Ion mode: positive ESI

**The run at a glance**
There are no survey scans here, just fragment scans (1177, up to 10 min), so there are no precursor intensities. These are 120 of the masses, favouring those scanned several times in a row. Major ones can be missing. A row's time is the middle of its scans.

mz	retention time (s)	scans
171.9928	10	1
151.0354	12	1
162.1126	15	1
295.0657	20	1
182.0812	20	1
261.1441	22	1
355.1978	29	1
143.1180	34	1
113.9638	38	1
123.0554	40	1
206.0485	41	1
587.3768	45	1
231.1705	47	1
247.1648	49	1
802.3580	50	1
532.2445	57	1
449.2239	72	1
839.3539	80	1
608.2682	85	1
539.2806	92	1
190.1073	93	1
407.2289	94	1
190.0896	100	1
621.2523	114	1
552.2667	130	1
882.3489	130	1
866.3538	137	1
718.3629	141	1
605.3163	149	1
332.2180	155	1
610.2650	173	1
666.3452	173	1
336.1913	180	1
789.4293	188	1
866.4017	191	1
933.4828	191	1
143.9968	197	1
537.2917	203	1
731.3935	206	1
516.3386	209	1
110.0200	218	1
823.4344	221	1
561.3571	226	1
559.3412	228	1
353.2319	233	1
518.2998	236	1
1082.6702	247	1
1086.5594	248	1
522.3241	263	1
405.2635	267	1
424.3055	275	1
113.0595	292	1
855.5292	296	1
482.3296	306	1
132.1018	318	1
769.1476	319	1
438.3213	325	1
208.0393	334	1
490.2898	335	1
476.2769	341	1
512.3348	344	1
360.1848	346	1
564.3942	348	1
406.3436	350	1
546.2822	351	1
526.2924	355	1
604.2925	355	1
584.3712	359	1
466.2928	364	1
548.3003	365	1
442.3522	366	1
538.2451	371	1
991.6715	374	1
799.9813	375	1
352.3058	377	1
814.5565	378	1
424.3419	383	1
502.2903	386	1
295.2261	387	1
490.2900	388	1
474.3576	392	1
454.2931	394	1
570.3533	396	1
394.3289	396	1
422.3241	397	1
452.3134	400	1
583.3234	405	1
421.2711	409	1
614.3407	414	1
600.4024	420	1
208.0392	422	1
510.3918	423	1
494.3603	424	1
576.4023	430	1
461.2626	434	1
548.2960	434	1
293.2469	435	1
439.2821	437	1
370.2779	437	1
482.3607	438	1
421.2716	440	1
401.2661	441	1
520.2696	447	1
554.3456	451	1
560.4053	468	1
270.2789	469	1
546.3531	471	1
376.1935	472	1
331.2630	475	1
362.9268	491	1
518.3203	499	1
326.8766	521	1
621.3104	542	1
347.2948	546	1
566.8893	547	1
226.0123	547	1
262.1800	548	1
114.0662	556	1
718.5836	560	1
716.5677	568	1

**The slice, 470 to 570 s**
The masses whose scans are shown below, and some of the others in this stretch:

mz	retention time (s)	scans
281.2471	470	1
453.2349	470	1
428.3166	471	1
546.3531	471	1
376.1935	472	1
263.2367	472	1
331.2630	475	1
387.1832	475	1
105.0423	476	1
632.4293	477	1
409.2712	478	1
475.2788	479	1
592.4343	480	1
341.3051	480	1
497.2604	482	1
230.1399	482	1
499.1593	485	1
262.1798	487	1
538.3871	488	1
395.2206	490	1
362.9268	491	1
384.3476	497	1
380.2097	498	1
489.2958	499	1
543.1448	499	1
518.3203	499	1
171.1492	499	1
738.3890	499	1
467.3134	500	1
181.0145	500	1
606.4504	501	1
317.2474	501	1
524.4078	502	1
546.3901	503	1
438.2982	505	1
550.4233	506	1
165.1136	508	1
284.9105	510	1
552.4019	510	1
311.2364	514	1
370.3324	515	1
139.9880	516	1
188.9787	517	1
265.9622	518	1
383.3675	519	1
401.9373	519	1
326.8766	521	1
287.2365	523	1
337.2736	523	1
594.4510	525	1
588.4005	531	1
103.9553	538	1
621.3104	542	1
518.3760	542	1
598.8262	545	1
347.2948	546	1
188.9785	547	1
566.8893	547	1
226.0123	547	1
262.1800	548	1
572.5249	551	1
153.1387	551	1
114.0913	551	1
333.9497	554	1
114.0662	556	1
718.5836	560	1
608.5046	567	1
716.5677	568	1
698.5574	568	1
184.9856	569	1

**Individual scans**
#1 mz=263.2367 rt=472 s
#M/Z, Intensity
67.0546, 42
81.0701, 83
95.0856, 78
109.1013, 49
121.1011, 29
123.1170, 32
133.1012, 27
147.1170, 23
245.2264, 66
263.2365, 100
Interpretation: Ion formula C18H31O+; adduct and structure open. Confidence 1.00.
Peaks:
67.0546 C5H7+ loss of C13H24O
81.0701 C6H9+ loss of C12H22O
95.0856 C7H11+ loss of C11H20O
109.1013 C8H13+ loss of C10H18O
121.1011 C9H13+ loss of C9H18O
123.1170 C9H15+ loss of C9H16O
133.1012 C10H13+ loss of C8H18O
147.1170 C11H15+ loss of C7H16O
245.2264 C18H29+ loss of H2O
263.2365 precursor

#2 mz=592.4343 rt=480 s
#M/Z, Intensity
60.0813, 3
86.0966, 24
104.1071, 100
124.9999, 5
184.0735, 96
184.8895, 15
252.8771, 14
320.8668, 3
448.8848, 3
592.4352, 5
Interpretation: lysophosphatidylcholine; LPC 23:1; C31H62NO7P; [M+H]+.
Peaks:
86.0966 C5H12N+
104.1071 C5H14NO+
124.9999 C2H6O4P+
184.0735 C5H15NO4P+
592.4352 precursor

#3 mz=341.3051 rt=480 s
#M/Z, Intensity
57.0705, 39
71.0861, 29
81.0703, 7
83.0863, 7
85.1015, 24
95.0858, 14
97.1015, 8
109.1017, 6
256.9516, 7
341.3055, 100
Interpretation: Ion formula C21H41O3+; adduct and structure open. Confidence 1.00.
Peaks:
57.0705 C4H9+
71.0861 C5H11+
81.0703 C6H9+
83.0863 C6H11+
85.1015 C6H13+
95.0858 C7H11+
97.1015 C7H13+
109.1017 C8H13+
341.3055 precursor

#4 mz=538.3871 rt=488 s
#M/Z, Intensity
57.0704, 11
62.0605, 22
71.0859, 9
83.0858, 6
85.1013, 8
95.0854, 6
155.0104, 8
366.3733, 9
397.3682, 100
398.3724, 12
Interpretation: [M+H]+ of LPE 22:0, C27H56NO7P (rule-based lipid annotation).
Peaks:
57.0704 C4H9+
62.0605 C2H8NO+
71.0859 C5H11+
83.0858 C6H11+
85.1013 C6H13+
95.0854 C7H11+
155.0104 C3H8O5P+
366.3733 C24H48NO+ loss of C3H9O6P
397.3682 C25H49O3+ loss of C2H8NO4P

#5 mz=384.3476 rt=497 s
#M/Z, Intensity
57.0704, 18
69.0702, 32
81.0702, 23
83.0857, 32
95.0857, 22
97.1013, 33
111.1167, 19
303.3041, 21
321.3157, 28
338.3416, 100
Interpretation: Ion C23H46NO3+, likely [M+H]+ of C23H45NO3; structure open. Confidence 0.98.
Peaks:
57.0704 C4H9+
69.0702 C5H9+
81.0702 C6H9+
83.0857 C6H11+
95.0857 C7H11+
97.1013 C7H13+
111.1167 C8H15+
303.3041 C22H39+
321.3157 C22H41O+ loss of CH5NO2
338.3416 C22H44NO+ loss of CH2O2

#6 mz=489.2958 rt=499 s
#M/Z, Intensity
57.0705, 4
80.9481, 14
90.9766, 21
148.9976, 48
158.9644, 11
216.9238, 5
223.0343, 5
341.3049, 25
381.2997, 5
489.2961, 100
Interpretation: Ion C23H47NaO7P+, likely [M+Na]+ of C23H47O7P; structure open. Confidence 0.82.
Peaks:
57.0705 C4H9+
148.9976 C2H7NaO4P+
223.0343 C5H13NaO6P+
341.3049 C21H41O3+ loss of C2H6NaO4P
381.2997 C23H41O4+
489.2961 precursor
Candidates for C23H47O7P [M+Na]+, with the chance of each:
CCCCCCCCCCCCCCCCCC(=O)OCC(O)COP(=O)(OC)OC (in silico): 0.13
CCCCCCCCCCCCCCCCCC(=O)OCC(O)COP(=O)(O)OCC (in silico): 0.05
CCCCCCCCCCCCCCCCCC(=O)OC(CO)COP(=O)(OC)OC (in silico): 0.03
something else: 0.79

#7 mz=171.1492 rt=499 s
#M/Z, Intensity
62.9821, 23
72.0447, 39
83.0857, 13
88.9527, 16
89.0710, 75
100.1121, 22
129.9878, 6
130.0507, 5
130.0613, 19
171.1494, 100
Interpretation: Ion C9H19N2O+, likely [M+H]+ of C9H18N2O; structure open. Confidence 0.94.
Peaks:
72.0447 C3H6NO+ loss of C6H13N
83.0857 C6H11+ loss of C3H8N2O
89.0710 C3H9N2O+ loss of C6H10
100.1121 C6H14N+ loss of C3H5NO
171.1494 precursor

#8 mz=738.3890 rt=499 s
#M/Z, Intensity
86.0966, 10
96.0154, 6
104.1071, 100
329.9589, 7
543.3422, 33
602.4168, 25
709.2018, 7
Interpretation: By mass alone: 104.1071 C5H14NO+, 86.0966 C5H12N+. Possible markers: 104.1071 (choline). No formula scored well. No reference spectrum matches.

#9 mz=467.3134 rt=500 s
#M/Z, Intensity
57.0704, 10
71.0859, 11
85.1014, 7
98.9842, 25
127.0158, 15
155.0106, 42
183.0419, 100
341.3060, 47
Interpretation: Comes out with scan 6, and the two masses fit one molecule, C23H47O7P, as [M+Na]+ there and [M+H]+ here. That would make the ion C23H48O7P+.
Peaks:
57.0704 C4H9+
71.0859 C5H11+
85.1014 C6H13+
98.9842 H4O4P+
127.0158 C2H8O4P+
155.0106 C3H8O5P+
183.0419 C5H12O5P+
341.3060 C21H41O3+ loss of C2H7O4P
Candidates for C23H47O7P [M+H]+, with the chance of each:
CCCCCCCCCCCCCCCCCC(=O)OCC(O)COP(=O)(O)OCC (in silico): 0.20
something else: 0.80

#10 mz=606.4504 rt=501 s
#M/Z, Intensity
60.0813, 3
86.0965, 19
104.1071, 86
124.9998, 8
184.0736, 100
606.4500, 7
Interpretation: LPC 24:1, C32H64NO7P, [M+H]+; lysophosphatidylcholine by its class-specific fragments. Double-bond position and branching are not determined.
Peaks:
86.0965 C5H12N+
104.1071 C5H14NO+
124.9998 C2H6O4P+
184.0736 C5H15NO4P+
606.4500 precursor

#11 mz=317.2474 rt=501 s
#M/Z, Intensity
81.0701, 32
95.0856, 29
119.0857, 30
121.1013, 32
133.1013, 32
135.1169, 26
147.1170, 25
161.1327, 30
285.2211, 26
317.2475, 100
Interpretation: Ion formula C21H33O2+; adduct and structure open. Confidence 1.00.
Peaks:
81.0701 C6H9+
95.0856 C7H11+
119.0857 C9H11+ loss of C12H22O2
121.1013 C9H13+ loss of C12H20O2
133.1013 C10H13+ loss of C11H20O2
135.1169 C10H15+ loss of C11H18O2
147.1170 C11H15+ loss of C10H18O2
161.1327 C12H17+ loss of C9H16O2
285.2211 C20H29O+ loss of CH4O
317.2475 precursor

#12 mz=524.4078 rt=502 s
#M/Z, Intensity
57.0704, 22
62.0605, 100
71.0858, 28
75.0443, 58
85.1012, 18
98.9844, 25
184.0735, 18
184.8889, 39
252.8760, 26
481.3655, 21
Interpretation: Ion C27H59NO6P+, likely [M+H]+ of C27H58NO6P; structure open. Confidence 1.00.
Peaks:
57.0704 C4H9+
62.0605 C2H8NO+
71.0858 C5H11+
75.0443 C3H7O2+
85.1012 C6H13+
98.9844 H4O4P+
184.0735 C5H15NO4P+
481.3655 C25H54O6P+ loss of C2H5N

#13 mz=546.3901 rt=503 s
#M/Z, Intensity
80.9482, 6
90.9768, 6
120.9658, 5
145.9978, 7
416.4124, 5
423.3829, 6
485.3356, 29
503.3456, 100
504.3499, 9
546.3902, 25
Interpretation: Elutes with scan 12, and the two masses fit one molecule, C27H58NO6P, as [M+H]+ there and [M+Na]+ here. Likely the lipid LPE O-22:0 (C27H58NO6P, [M+Na]+). Confidence 0.75.
Peaks:
145.9978 C2H6NNaO3P+
423.3829 C25H52NaO3+ loss of C2H6NO3P
485.3356 C25H51NaO5P+ loss of C2H7NO
503.3456 C25H53NaO6P+ loss of C2H5N
546.3902 precursor

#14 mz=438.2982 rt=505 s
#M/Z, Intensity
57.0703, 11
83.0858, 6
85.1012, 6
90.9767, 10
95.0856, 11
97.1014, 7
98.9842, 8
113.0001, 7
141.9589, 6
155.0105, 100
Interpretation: Ion formula C21H45NO6P+; adduct and structure open. Confidence 0.99.
Peaks:
57.0703 C4H9+
83.0858 C6H11+
85.1012 C6H13+
95.0856 C7H11+
97.1014 C7H13+
98.9842 H4O4P+
113.0001 CH6O4P+
155.0105 C3H8O5P+
Candidates for C21H41O6P [M+NH4]+, with the chance of each:
CPA(18:0/0:0), CCCCCCCCCCCCCCCCCC(=O)OCC1COP(=O)(O)O1: 0.45
CCCCCCCC=CCCCCCCCCC1OCC(COP(=O)(O)O)O1: 0.03
something else: 0.52

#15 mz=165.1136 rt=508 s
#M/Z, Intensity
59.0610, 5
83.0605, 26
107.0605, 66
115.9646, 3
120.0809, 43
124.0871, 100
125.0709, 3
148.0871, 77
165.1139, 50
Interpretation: Ion formula C8H13N4+; adduct and structure open. Confidence 1.00.
Peaks:
59.0610 C2H7N2+ loss of C6H6N2
83.0605 C4H7N2+ loss of C4H6N2
107.0605 C6H7N2+ loss of C2H6N2
124.0871 C6H10N3+ loss of C2H3N
148.0871 C8H10N3+ loss of NH3
165.1139 precursor

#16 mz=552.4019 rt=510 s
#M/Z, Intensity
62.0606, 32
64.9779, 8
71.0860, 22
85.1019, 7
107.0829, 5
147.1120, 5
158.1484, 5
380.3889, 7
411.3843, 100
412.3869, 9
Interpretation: Level 3: LPE 23:0 | C28H58NO7P | [M+H]+.
Peaks:
62.0606 C2H8NO+
71.0860 C5H11+
85.1019 C6H13+
380.3889 C25H50NO+ loss of C3H9O6P
411.3843 C26H51O3+ loss of C2H8NO4P

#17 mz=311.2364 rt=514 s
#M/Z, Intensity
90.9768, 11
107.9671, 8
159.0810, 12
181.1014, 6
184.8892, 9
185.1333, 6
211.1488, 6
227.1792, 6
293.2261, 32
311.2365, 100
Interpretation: Ion formula C22H31O+; adduct and structure open. Possibly formed in the source. Confidence 0.99.
Peaks:
159.0810 C11H11O+ loss of C11H20
181.1014 C14H13+ loss of C8H18O
185.1333 C14H17+ loss of C8H14O
211.1488 C16H19+ loss of C6H12O
227.1792 C17H23+ loss of C5H8O
293.2261 C22H29+ loss of H2O
311.2365 precursor

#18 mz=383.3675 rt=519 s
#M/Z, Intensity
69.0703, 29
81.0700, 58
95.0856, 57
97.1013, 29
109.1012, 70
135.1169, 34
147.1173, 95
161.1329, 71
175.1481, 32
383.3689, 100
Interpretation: Ion formula C28H47+; adduct and structure open. Confidence 1.00. Likely class: Steroids and steroid derivatives.
Peaks:
69.0703 C5H9+
81.0700 C6H9+
95.0856 C7H11+
97.1013 C7H13+
109.1012 C8H13+
135.1169 C10H15+
147.1173 C11H15+
161.1329 C12H17+
175.1481 C13H19+
383.3689 precursor
Candidates, with the chance of each:
Campesterol, CC(C)C(C)CCC(C)C1CCC2C3CC=C4CC(O)CCC4(C)C3CCC12C as [M+H-H2O]+: 0.26
6alpha-hydroxycampestanol, CC(C)C(C)CCC(C)C1CCC2C3CC(O)C4CC(O)CCC4(C)C3CCC12C as [M+H-2H2O]+: 0.04
something else: 0.70

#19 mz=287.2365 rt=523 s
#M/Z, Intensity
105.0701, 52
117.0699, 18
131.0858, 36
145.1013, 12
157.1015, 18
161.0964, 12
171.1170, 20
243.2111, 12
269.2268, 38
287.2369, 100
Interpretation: Ion formula C20H31O+; adduct and structure open. Confidence 1.00.
Peaks:
105.0701 C8H9+ loss of C12H22O
117.0699 C9H9+ loss of C11H22O
131.0858 C10H11+ loss of C10H20O
145.1013 C11H13+ loss of C9H18O
157.1015 C12H13+ loss of C8H18O
161.0964 C11H13O+ loss of C9H18
171.1170 C13H15+ loss of C7H16O
243.2111 C18H27+ loss of C2H4O
269.2268 C20H29+ loss of H2O
287.2369 precursor

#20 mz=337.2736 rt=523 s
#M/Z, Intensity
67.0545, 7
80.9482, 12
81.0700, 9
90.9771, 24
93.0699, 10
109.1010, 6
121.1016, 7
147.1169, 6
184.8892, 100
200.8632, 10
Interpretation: Ion formula probably C21H37O3+. Much of the strong signal is not assigned to this ion.

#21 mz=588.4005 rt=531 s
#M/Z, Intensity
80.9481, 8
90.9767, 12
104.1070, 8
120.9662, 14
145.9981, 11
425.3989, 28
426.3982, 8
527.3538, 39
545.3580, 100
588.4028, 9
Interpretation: Tentatively the lipid LPE 24:0 (C29H60NO7P, [M+Na]+). Confidence 0.55.
Peaks:
104.1070 C5H14NO+
145.9981 C2H6NNaO3P+
425.3989 C27H53O3+ loss of C2H7NNaO4P
545.3580 C27H55NaO7P+ loss of C2H5N
588.4028 precursor

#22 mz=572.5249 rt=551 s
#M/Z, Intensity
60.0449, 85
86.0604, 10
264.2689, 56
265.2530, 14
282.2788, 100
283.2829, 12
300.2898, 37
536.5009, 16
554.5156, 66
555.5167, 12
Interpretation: Ion formula C34H70NO5+; adduct and structure open. Confidence 1.00.
Peaks:
60.0449 C2H6NO+
86.0604 C4H8NO+
264.2689 C18H34N+
265.2530 C18H33O+
282.2788 C18H36NO+
300.2898 C18H38NO2+
554.5156 C34H68NO4+ loss of H2O

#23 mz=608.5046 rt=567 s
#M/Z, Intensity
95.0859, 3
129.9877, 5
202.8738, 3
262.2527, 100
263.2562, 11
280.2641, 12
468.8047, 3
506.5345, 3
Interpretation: Candidate ion formulas, none certain: C40H66NO3+ 0.49. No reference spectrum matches.

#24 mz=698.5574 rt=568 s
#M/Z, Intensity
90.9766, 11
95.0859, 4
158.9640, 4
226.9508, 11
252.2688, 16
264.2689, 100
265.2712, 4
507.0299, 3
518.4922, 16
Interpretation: [M+H]+ of HexCer 18:1;O2/16:1, C40H75NO8 (rule-based lipid annotation). Double-bond positions are not determined.
Peaks:
252.2688 C17H34N+
264.2689 C18H34N+
518.4922 C34H64NO2+ loss of C6H12O6

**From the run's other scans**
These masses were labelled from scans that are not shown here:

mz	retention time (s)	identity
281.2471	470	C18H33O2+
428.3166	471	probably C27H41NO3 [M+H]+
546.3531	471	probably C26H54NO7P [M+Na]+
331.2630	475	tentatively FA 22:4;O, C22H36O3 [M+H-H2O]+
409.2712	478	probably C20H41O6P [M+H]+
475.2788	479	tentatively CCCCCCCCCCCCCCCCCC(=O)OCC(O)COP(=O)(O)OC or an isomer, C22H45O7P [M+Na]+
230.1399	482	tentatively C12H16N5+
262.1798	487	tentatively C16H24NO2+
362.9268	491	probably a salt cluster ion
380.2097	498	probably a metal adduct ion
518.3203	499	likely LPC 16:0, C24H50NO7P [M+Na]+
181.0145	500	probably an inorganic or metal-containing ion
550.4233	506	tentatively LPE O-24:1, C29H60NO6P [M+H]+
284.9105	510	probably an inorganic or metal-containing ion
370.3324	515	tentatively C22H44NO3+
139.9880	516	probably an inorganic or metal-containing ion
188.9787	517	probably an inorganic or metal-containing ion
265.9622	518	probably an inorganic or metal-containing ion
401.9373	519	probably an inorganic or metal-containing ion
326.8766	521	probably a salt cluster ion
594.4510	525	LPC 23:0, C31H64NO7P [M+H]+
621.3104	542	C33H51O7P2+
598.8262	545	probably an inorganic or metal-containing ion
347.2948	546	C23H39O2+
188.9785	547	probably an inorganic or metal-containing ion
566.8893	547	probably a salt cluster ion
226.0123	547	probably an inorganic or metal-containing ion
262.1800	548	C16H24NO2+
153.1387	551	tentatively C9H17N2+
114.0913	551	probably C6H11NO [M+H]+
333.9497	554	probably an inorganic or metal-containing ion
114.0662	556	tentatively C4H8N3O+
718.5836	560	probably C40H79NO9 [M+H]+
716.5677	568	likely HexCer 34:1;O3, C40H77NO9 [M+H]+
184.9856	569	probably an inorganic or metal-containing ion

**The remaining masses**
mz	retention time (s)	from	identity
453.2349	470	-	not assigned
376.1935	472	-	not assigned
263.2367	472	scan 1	C18H31O+
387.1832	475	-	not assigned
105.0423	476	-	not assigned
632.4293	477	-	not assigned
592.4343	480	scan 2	LPC 23:1, C31H62NO7P [M+H]+
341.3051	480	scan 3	C21H41O3+
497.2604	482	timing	probably [M+2Na-H]+ of the molecule that gives 475.2788 (tentatively CCCCCCCCCCCCCCCCCC(=O)OCC(O)COP(=O)(O)OC or an isomer)
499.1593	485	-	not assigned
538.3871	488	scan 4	LPE 22:0, C27H56NO7P [M+H]+
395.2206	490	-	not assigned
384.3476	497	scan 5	probably C23H45NO3 [M+H]+
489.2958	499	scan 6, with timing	probably [M+Na]+ of the molecule that gives 467.3134 (C23H47O7P)
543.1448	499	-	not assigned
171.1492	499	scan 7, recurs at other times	probably C9H18N2O [M+H]+ (perhaps background, or a peak's tail)
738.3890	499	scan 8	not assigned
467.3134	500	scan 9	probably C23H47O7P [M+H]+
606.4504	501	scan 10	LPC 24:1, C32H64NO7P [M+H]+
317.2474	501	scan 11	C21H33O2+
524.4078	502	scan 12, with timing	probably [M+H]+ of the molecule that gives 546.3901 (likely LPE O-22:0)
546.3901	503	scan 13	likely LPE O-22:0, C27H58NO6P [M+Na]+
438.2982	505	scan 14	C21H45NO6P+
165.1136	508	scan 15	C8H13N4+
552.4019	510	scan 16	LPE 23:0, C28H58NO7P [M+H]+
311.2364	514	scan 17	C22H31O+
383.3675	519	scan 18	C28H47+
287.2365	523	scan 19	C20H31O+
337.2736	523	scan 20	tentatively C21H37O3+ (the spectrum may be mixed)
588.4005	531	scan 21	tentatively LPE 24:0, C29H60NO7P [M+Na]+
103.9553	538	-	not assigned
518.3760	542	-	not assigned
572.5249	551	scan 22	C34H70NO5+
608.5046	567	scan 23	not assigned
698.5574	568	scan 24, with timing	HexCer 18:1;O2/16:1, C40H75NO8 [M+H]+, though it may just be [M+H-H2O]+ of the molecule that gives 716.5677 (likely HexCer 34:1;O3)

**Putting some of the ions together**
- At 479 s, 2 masses probably come from one molecule, tentatively CCCCCCCCCCCCCCCCCC(=O)OCC(O)COP(=O)(O)OC or an isomer (C22H45O7P): 475.2788 [M+Na]+ and 497.2604 [M+2Na-H]+.
- At 500 s, 2 masses probably come from one molecule, C23H47O7P: 467.3134 [M+H]+ and 489.2958 [M+Na]+.
- At 503 s, 2 masses probably come from one molecule, likely LPE O-22:0 (C27H58NO6P): 546.3901 [M+Na]+ and 524.4078 [M+H]+.